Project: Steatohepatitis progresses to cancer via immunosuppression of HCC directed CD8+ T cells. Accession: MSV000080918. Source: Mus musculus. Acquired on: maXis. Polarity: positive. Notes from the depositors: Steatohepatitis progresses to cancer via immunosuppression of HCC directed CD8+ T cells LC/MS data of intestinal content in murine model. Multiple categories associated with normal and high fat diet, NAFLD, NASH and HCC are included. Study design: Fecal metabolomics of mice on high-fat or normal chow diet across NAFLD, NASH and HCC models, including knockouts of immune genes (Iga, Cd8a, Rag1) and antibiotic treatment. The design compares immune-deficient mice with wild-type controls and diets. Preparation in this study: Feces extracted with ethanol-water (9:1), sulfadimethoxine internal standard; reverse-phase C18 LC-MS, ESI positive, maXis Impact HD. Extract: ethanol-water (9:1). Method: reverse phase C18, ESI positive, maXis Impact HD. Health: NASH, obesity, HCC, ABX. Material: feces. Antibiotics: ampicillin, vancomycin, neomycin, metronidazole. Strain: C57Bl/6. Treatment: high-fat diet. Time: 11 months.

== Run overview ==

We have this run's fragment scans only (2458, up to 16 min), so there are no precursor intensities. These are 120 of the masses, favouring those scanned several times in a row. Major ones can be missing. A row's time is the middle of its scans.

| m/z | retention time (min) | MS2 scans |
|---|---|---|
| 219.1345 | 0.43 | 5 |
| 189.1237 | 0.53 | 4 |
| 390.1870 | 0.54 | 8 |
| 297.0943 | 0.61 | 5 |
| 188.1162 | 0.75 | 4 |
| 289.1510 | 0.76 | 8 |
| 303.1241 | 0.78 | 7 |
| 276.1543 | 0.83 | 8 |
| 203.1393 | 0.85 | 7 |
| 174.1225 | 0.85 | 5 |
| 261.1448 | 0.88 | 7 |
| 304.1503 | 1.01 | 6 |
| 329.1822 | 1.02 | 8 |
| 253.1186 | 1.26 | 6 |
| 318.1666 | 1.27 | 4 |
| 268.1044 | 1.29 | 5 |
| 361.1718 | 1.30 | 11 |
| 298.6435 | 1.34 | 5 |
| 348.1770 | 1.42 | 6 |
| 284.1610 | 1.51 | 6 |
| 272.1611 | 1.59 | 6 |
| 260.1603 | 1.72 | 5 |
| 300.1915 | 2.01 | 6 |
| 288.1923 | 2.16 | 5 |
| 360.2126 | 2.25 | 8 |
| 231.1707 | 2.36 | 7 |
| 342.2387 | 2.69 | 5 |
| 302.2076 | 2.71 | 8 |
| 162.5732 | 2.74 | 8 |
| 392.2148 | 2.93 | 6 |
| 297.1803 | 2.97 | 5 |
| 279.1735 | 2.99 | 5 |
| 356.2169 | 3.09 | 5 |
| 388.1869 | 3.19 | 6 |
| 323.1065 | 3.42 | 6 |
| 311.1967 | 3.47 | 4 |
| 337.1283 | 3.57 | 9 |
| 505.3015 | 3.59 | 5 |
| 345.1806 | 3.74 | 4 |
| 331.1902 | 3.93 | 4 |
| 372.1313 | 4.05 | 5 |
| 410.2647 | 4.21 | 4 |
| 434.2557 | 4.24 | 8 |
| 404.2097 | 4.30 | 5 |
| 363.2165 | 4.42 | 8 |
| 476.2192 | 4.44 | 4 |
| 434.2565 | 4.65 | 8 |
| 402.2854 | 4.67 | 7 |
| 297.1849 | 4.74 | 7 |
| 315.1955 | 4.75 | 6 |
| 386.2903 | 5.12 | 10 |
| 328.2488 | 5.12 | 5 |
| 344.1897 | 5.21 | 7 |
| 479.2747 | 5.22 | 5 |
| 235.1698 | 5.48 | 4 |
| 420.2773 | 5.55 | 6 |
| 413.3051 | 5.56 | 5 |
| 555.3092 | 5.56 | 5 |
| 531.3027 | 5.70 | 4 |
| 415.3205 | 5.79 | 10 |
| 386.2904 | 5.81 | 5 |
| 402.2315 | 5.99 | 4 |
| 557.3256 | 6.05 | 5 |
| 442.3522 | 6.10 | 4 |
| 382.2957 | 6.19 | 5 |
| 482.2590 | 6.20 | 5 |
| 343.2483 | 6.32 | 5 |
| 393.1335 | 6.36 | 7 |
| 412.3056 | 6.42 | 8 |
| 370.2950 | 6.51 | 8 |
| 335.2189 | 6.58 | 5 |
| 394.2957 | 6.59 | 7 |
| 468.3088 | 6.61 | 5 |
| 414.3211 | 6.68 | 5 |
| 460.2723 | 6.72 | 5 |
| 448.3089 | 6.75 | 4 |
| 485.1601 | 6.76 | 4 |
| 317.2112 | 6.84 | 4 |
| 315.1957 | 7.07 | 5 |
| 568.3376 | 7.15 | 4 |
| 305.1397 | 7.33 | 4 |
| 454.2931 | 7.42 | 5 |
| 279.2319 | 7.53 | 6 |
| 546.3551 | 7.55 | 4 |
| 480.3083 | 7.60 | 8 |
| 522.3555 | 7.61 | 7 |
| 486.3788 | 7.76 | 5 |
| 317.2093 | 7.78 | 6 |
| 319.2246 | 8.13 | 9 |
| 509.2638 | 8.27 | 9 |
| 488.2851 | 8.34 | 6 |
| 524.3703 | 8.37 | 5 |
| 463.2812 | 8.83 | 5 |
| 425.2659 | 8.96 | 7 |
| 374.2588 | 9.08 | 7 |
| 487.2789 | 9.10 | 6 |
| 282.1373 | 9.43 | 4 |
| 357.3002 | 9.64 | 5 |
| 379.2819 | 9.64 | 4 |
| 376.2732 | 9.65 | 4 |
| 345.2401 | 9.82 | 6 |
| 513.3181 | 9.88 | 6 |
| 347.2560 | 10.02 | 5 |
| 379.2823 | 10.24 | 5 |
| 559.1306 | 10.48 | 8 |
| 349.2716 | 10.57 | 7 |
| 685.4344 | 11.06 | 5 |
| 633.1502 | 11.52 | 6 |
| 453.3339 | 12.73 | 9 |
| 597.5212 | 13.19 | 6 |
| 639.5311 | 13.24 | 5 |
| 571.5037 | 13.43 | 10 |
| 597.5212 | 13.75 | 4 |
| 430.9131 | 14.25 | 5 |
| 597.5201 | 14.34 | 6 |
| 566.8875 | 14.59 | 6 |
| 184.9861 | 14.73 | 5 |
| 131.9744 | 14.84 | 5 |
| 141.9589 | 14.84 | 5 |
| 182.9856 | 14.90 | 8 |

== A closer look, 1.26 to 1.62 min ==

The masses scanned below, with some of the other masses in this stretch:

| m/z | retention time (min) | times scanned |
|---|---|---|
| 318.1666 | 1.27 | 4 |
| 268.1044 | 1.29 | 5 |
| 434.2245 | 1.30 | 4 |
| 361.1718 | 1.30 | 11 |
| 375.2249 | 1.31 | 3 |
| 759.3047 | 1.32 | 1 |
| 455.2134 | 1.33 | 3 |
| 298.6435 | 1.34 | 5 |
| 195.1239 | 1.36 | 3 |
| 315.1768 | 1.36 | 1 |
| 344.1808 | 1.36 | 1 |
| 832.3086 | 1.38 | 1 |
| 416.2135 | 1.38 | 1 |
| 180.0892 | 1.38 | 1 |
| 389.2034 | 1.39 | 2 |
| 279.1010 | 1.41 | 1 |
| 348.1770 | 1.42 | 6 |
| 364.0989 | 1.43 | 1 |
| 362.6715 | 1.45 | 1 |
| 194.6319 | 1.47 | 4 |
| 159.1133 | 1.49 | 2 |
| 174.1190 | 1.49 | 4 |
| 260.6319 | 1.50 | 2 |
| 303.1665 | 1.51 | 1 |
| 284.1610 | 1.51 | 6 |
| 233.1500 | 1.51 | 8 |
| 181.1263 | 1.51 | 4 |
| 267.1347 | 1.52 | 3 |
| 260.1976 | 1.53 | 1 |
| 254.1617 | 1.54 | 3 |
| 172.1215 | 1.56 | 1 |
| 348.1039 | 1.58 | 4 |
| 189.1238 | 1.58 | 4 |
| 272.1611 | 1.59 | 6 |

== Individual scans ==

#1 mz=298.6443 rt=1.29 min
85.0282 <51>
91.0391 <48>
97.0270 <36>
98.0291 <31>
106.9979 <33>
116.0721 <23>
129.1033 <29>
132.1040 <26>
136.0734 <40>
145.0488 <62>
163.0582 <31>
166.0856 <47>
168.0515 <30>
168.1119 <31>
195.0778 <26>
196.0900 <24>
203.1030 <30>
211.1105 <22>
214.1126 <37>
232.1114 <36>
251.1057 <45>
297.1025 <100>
Small ions: 91.0391 C3H7O3+.

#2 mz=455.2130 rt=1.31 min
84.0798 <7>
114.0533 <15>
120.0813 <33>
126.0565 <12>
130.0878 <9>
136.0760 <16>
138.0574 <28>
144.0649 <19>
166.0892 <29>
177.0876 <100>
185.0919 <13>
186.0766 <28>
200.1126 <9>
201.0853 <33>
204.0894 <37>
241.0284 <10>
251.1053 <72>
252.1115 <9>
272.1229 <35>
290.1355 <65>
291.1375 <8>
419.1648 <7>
Small ions: 120.0813 C8H10N+, 84.0798 C5H10N+. Possible markers: 120.0813 (phenylalanine immonium).

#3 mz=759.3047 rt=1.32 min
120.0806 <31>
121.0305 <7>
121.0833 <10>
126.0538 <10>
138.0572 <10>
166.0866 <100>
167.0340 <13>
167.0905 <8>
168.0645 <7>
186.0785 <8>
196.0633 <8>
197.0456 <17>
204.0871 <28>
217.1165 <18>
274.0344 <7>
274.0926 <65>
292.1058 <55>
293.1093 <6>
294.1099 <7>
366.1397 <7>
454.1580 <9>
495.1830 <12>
Ion formula probably C30H51N2O20+.
Peak assignments: 495.1830 C19H31N2O13+; 454.1580 C17H28NO13+; 366.1397 C14H24NO10+; 274.0926 C11H16NO7+; 274.0344 C13H8NO6+; 217.1165 C9H17N2O4+; 204.0871 C8H14NO5+; 197.0456 C9H9O5+; 168.0645 C8H10NO3+; 167.0340 C8H7O4+; 166.0866 C9H12NO2+; 126.0538 C6H8NO2+; 120.0806 C8H10N+

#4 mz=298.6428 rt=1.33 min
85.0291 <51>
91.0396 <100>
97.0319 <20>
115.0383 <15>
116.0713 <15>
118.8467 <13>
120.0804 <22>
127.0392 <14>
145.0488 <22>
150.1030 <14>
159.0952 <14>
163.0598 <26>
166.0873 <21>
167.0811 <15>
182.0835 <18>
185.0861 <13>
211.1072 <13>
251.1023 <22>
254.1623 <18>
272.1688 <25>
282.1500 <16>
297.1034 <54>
Small ions: 85.0291 C4H5O2+.

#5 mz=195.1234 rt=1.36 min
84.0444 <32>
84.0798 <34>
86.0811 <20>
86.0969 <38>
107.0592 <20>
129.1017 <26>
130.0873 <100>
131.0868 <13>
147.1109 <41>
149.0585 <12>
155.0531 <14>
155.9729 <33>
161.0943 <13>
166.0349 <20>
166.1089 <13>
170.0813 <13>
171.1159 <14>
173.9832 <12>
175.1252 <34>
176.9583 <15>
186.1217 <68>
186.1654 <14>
Small ions: 86.0969 C5H12N+, 84.0798 C5H10N+. Possible markers: 86.0969 (leucine or isoleucine immonium), 84.0798 (lysine or pipecolate immonium).

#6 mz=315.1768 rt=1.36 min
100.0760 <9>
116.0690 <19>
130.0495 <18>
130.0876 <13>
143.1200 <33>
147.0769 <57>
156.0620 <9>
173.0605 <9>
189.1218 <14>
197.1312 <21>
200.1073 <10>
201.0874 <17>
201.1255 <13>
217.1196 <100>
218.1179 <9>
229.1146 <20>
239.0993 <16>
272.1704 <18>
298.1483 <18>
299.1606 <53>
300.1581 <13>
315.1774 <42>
Losses from the precursor: HNCO to 272.1704.

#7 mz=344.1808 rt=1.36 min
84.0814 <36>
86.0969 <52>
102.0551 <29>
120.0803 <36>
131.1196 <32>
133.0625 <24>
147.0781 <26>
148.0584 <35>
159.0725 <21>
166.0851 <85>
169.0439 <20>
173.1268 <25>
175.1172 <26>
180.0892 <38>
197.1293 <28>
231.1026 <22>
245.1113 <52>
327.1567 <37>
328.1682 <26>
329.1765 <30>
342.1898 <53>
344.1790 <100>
Ion formula probably C15H26N3O6+. This spectrum alone may not be enough to confirm it.
Candidates for C15H25N3O6 [M+H]+, with the chance of each: Glu-Val-Pro, CC(C)C(NC(=O)C(N)CCC(=O)O)C(=O)N1CCCC1C(=O)O (0.44); other (0.56)
Peak assignments: 344.1790 C15H26N3O6+ (precursor); 327.1567 C15H23N2O6+ (loss of NH3); 245.1113 C10H17N2O5+ (loss of C5H9NO); 231.1026 C14H15O3+; 197.1293 C10H17N2O2+; 166.0851 C9H12NO2+; 147.0781 C5H11N2O3+; 133.0625 C4H9N2O3+; 131.1196 C6H15N2O+; 120.0803 C8H10N+; 102.0551 C4H8NO2+; 86.0969 C5H12N+; 84.0814 C5H10N+

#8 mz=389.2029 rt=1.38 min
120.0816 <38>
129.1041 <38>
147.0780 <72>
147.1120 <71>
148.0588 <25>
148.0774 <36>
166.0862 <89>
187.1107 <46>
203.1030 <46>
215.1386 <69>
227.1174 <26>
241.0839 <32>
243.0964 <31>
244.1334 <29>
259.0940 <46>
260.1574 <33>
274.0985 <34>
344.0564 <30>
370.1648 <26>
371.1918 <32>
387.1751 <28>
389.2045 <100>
C16H29N4O7+; most likely C16H28N4O7 as [M+H]+. No structure assigned. This scan alone may not settle the call.
Candidates for C16H28N4O7 [M+H]+, with the chance of each: Leu-Glu-Gln, CC(C)CC(N)C(=O)NC(CCC(=O)O)C(=O)NC(CCC(N)=O)C(=O)O (0.14); Ile-Glu-Gln, CCC(C)C(N)C(=O)NC(CCC(=O)O)C(=O)NC(CCC(N)=O)C(=O)O (0.08); other (0.78)
Peak assignments: 389.2045 C16H29N4O7+ (precursor); 371.1918 C16H27N4O6+ (loss of H2O); 259.0940 C10H15N2O6+; 244.1334 C15H18NO2+; 227.1174 C14H15N2O+; 215.1386 C10H19N2O3+; 203.1030 C8H15N2O4+; 166.0862 C9H12NO2+; 148.0774 C9H10NO+; 147.1120 C6H15N2O2+; 147.0780 C5H11N2O3+; 129.1041 C6H13N2O+; 120.0816 C8H10N+

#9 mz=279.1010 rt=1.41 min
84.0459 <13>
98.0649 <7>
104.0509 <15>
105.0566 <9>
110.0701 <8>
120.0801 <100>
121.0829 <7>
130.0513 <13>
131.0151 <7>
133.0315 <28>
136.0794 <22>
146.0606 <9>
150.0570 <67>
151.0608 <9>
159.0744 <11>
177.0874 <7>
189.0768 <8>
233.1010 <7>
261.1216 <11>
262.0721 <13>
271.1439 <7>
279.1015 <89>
C10H19N2O5S+; most likely C10H18N2O5S as [M+H]+. No structure assigned. Likely class: Carboxylic acids and derivatives.
Candidates for C10H18N2O5S [M+H]+, with the chance of each: gamma-Glutamylmethionine, CSCCC(NC(=O)CCC(N)C(=O)O)C(=O)O (0.43); CCOC(=O)C(CS)NC(=O)CCC(N)C(=O)O (0.04); other (0.53)
Peak assignments: 279.1015 C10H19N2O5S+ (precursor); 262.0721 C10H16NO5S+ (loss of NH3); 189.0768 C8H13O5+ (loss of C2H6N2S); 177.0874 C6H13N2O4+; 150.0570 C5H12NO2S+; 146.0606 C9H8NO+; 136.0794 C5H14NOS+; 133.0315 C5H9O2S+; 131.0151 C5H7O2S+; 130.0513 C5H8NO3+; 120.0801 C8H10N+; 105.0566 C4H9O3+; 104.0509 C7H6N+; 84.0459 C4H6NO+

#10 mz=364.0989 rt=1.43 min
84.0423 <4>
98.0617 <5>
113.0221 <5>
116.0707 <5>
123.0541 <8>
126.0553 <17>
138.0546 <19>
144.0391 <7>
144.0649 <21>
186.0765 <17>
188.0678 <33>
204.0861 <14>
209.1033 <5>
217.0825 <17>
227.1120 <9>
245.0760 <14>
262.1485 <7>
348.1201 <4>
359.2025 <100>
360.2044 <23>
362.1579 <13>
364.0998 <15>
Ion formula probably C12H18N3O10+. This scan alone may not settle the call.
Candidates for C12H17N3O10 [M+H]+, with the chance of each: O=C(O)C1OC(OCCn2c([N+](=O)[O-])cnc2CO)C(O)C(O)C1O (0.24); O=C(O)C1OC(OCc2ncc([N+](=O)[O-])n2CCO)C(O)C(O)C1O (in silico) (0.04); other (0.72)
Peak assignments: 364.0998 C12H18N3O10+ (precursor); 245.0760 C9H13N2O6+; 217.0825 C8H13N2O5+; 204.0861 C8H14NO5+; 188.0678 C6H10N3O4+; 186.0765 C8H12NO4+; 144.0649 C6H10NO3+; 144.0391 C4H6N3O3+; 138.0546 C7H8NO2+; 126.0553 C6H8NO2+; 123.0541 C6H7N2O+; 116.0707 C5H10NO2+; 98.0617 C5H8NO+

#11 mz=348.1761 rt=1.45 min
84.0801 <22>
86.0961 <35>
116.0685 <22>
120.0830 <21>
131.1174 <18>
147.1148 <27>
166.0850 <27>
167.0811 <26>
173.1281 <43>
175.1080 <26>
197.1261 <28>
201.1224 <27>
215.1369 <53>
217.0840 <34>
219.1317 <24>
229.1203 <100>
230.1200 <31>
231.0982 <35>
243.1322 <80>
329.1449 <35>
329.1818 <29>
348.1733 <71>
C14H26N3O7+; most likely C14H25N3O7 as [M+H]+. No structure assigned. This scan alone may not settle the call.
Peak assignments: 348.1733 C14H26N3O7+ (precursor); 243.1322 C11H19N2O4+; 231.0982 C9H15N2O5+; 229.1203 C10H17N2O4+; 217.0840 C8H13N2O5+; 201.1224 C9H17N2O3+; 175.1080 C7H15N2O3+; 173.1281 C8H17N2O2+; 167.0811 C8H11N2O2+; 166.0850 C9H12NO2+; 147.1148 C6H15N2O2+; 131.1174 C6H15N2O+; 86.0961 C5H12N+; 84.0801 C5H10N+

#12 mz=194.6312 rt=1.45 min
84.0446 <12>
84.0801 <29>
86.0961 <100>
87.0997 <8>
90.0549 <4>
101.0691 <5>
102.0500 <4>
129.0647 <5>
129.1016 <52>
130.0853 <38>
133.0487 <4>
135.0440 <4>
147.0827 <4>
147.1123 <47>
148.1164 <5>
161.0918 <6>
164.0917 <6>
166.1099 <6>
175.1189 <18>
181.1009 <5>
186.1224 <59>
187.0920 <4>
Unknown.

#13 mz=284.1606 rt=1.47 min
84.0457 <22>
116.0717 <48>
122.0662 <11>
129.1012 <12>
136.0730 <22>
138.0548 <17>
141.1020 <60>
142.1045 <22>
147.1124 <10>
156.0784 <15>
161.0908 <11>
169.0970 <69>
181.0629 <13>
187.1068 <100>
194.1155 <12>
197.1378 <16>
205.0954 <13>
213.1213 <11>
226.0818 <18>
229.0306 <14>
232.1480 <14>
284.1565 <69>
Small ions: 161.0908 C6H13N2O3+, 116.0717 C5H10NO2+, 84.0457 C4H6NO+. Possible markers: 84.0457 (glutamate or glutamine fragment). Ranked ion formulas (unconfirmed): C13H22N3O4+, score 0.27.

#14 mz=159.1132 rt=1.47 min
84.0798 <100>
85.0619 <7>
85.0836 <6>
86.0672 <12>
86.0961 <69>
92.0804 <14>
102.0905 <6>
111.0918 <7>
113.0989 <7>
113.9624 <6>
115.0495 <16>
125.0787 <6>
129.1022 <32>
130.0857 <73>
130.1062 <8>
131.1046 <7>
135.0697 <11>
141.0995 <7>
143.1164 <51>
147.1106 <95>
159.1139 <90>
Ion formula probably C7H15N2O2+. May be an in-source fragment.
Peak assignments: 159.1139 C7H15N2O2+ (precursor); 130.0857 C6H12NO2+ (loss of CH3N); 129.1022 C6H13N2O+ (loss of CH2O); 115.0495 C4H7N2O2+ (loss of C3H8); 111.0918 C6H11N2+ (loss of CH4O2); 102.0905 C5H12NO+ (loss of C2H3NO); 86.0961 C5H12N+ (loss of C2H3NO2); 84.0798 C5H10N+ (loss of C2H5NO2)

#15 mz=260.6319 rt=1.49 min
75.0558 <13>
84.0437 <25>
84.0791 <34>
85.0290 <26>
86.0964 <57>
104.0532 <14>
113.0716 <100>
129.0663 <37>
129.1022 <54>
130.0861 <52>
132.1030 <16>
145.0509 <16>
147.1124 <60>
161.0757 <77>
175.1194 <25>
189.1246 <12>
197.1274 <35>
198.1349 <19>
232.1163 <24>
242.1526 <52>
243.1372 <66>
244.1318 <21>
Unknown.

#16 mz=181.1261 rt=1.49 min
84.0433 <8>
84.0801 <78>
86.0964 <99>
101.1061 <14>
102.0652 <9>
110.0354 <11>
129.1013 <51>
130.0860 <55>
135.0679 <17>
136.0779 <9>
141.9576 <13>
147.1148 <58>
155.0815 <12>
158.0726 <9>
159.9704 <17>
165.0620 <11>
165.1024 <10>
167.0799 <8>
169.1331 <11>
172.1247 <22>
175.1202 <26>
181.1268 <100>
Not annotated.

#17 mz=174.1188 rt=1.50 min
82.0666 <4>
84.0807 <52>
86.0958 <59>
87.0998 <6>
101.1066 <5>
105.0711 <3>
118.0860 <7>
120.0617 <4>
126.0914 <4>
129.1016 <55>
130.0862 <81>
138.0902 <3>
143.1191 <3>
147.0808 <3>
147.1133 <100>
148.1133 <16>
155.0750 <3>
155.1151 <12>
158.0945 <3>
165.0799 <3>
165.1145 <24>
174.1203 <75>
Small ions: 101.1066 C5H13N2+.

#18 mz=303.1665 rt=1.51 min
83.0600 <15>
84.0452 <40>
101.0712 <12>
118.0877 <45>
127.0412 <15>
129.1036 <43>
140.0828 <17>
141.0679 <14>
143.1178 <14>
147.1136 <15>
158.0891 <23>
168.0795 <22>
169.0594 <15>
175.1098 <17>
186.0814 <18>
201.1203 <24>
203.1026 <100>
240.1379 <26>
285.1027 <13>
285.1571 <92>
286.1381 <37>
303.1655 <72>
Ion formula probably C12H23N4O5+.
Candidates for C12H22N4O5 [M+H]+, with the chance of each: Gln-Gly-Val, CC(C)C(NC(=O)CNC(=O)C(N)CCC(N)=O)C(=O)O (0.10); Gly-Gln-Val, CC(C)C(NC(=O)C(CCC(N)=O)NC(=O)CN)C(=O)O (0.04); other (0.86)
Peak assignments: 303.1655 C12H23N4O5+ (precursor); 286.1381 C12H20N3O5+ (loss of NH3); 285.1571 C12H21N4O4+ (loss of H2O); 203.1026 C8H15N2O4+; 175.1098 C7H15N2O3+; 169.0594 C7H9N2O3+; 147.1136 C6H15N2O2+; 143.1178 C7H15N2O+; 141.0679 C6H9N2O2+; 140.0828 C6H10N3O+; 129.1036 C6H13N2O+; 118.0877 C5H12NO2+; 101.0712 C4H9N2O+; 84.0452 C4H6NO+; 83.0600 C4H7N2+

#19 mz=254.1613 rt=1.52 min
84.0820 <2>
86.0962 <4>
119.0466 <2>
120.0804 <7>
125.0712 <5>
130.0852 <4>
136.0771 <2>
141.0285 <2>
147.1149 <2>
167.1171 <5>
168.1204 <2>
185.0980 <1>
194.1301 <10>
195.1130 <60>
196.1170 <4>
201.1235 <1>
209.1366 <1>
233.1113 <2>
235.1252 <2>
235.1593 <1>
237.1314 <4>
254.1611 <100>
C11H20N5O2+; most likely C11H19N5O2 as [M+H]+. No structure assigned. Likely class: Carboxylic acids and derivatives.
Candidates for C11H19N5O2 [M+H]+, with the chance of each: Verpacamide A, NC(N)=NCCCC1NC(=O)C2CCCN2C1=O (0.59); other (0.41)
Peak assignments: 254.1611 C11H20N5O2+ (precursor); 195.1130 C10H15N2O2+ (loss of CH5N3); 194.1301 C10H16N3O+ (loss of CH4N2O); 167.1171 C9H15N2O+ (loss of C2H5N3O); 125.0712 C6H9N2O+; 120.0804 C8H10N+; 86.0962 C5H12N+

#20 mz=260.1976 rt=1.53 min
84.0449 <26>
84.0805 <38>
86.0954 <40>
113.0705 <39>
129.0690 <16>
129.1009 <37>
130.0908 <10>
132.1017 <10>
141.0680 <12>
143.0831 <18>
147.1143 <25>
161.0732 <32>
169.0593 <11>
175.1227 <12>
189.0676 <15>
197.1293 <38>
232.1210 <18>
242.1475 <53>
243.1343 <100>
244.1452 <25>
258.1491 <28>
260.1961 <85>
Small ions: 86.0954 C5H12N+, 84.0805 C5H10N+, 84.0449 C4H6NO+. Possible markers: 86.0954 (leucine or isoleucine immonium), 84.0805 (lysine or pipecolate immonium), 84.0449 (glutamate or glutamine fragment).

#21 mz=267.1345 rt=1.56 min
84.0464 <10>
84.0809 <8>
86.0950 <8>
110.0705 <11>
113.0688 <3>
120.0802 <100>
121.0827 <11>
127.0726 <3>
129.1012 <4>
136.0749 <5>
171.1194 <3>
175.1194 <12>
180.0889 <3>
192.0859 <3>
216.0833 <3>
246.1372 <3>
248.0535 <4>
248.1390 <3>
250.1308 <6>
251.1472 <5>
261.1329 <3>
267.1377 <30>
C13H19N2O4+; most likely C13H18N2O4 as [M+H]+. No structure assigned. This scan alone may not settle the call.
Peak assignments: 267.1377 C13H19N2O4+ (precursor); 136.0749 C8H10NO+; 120.0802 C8H10N+; 86.0950 C5H12N+; 84.0809 C5H10N+

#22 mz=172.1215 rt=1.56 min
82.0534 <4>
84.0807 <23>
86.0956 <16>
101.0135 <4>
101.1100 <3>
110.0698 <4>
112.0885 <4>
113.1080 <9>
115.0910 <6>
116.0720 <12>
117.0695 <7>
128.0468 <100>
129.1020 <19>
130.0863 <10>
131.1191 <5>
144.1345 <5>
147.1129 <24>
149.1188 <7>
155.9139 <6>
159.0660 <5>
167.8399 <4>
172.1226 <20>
Small ions: 116.0720 C5H10NO2+, 113.1080 C6H13N2+.

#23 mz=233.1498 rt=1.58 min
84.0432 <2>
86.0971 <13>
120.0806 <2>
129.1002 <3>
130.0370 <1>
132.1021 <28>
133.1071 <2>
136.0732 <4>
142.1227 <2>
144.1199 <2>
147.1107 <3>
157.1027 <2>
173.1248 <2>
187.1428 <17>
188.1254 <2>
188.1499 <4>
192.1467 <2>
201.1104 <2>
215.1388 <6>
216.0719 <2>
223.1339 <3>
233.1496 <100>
C10H21N2O4+; most likely C10H20N2O4 as [M+H]+. No structure assigned. Likely class: Carboxylic acids and derivatives.
Peak assignments: 233.1496 C10H21N2O4+ (precursor); 215.1388 C10H19N2O3+ (loss of H2O); 187.1428 C9H19N2O2+ (loss of CH2O2); 142.1227 C8H16NO+ (loss of C2H5NO3); 132.1021 C6H14NO2+; 120.0806 C8H10N+; 86.0971 C5H12N+; 84.0432 C4H6NO+

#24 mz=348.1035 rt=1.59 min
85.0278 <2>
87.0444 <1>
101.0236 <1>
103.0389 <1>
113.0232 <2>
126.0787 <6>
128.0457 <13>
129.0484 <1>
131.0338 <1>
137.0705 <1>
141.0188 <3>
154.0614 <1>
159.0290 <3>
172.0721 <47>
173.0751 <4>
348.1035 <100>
[M+H]+ of C12H17N3O9; a weak lead is Cc1ncc([N+](=O)[O-])n1CCOC1OC(C(=O)O)C(O)C(O)C1O or something close to it. Likely class: Organooxygen compounds.
Peak assignments: 348.1035 C12H18N3O9+ (precursor); 172.0721 C6H10N3O3+; 159.0290 C6H7O5+; 141.0188 C6H5O4+; 128.0457 C4H6N3O2+; 113.0232 C5H5O3+; 85.0278 C4H5O2+

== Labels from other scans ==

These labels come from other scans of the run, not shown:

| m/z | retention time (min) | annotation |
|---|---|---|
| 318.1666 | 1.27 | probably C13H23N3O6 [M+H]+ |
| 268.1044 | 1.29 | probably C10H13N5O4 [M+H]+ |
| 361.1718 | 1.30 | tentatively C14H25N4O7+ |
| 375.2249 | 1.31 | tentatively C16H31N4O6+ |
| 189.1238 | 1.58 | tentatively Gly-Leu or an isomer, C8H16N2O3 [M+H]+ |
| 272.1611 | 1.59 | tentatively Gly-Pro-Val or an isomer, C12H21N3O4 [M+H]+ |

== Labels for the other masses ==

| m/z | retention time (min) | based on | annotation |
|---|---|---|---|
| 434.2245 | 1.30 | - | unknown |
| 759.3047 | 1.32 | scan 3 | tentatively C30H51N2O20+ |
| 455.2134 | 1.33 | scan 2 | unknown |
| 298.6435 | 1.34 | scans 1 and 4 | unknown |
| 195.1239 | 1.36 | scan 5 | unknown |
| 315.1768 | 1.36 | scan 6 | unknown |
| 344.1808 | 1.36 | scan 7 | tentatively C15H26N3O6+ |
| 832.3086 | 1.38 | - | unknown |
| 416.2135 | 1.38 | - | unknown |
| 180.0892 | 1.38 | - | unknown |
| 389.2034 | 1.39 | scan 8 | probably C16H28N4O7 [M+H]+ |
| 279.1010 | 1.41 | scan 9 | probably C10H18N2O5S [M+H]+ |
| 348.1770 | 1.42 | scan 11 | probably C14H25N3O7 [M+H]+ |
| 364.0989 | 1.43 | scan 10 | tentatively C12H18N3O10+ |
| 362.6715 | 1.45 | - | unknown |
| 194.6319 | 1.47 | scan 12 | unknown |
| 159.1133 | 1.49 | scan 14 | tentatively C7H15N2O2+ |
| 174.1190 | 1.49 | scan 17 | unknown |
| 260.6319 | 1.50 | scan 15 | unknown |
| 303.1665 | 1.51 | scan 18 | tentatively C12H23N4O5+ |
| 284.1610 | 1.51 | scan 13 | unknown |
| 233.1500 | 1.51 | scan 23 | probably C10H20N2O4 [M+H]+ |
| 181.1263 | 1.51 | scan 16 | unknown |
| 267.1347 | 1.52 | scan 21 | probably C13H18N2O4 [M+H]+ |
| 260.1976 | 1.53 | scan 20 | unknown |
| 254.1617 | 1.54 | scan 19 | probably C11H19N5O2 [M+H]+ |
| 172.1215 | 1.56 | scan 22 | unknown |
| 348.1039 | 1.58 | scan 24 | tentatively Cc1ncc([N+](=O)[O-])n1CCOC1OC(C(=O)O)C(O)C(O)C1O or an isomer, C12H17N3O9 [M+H]+ |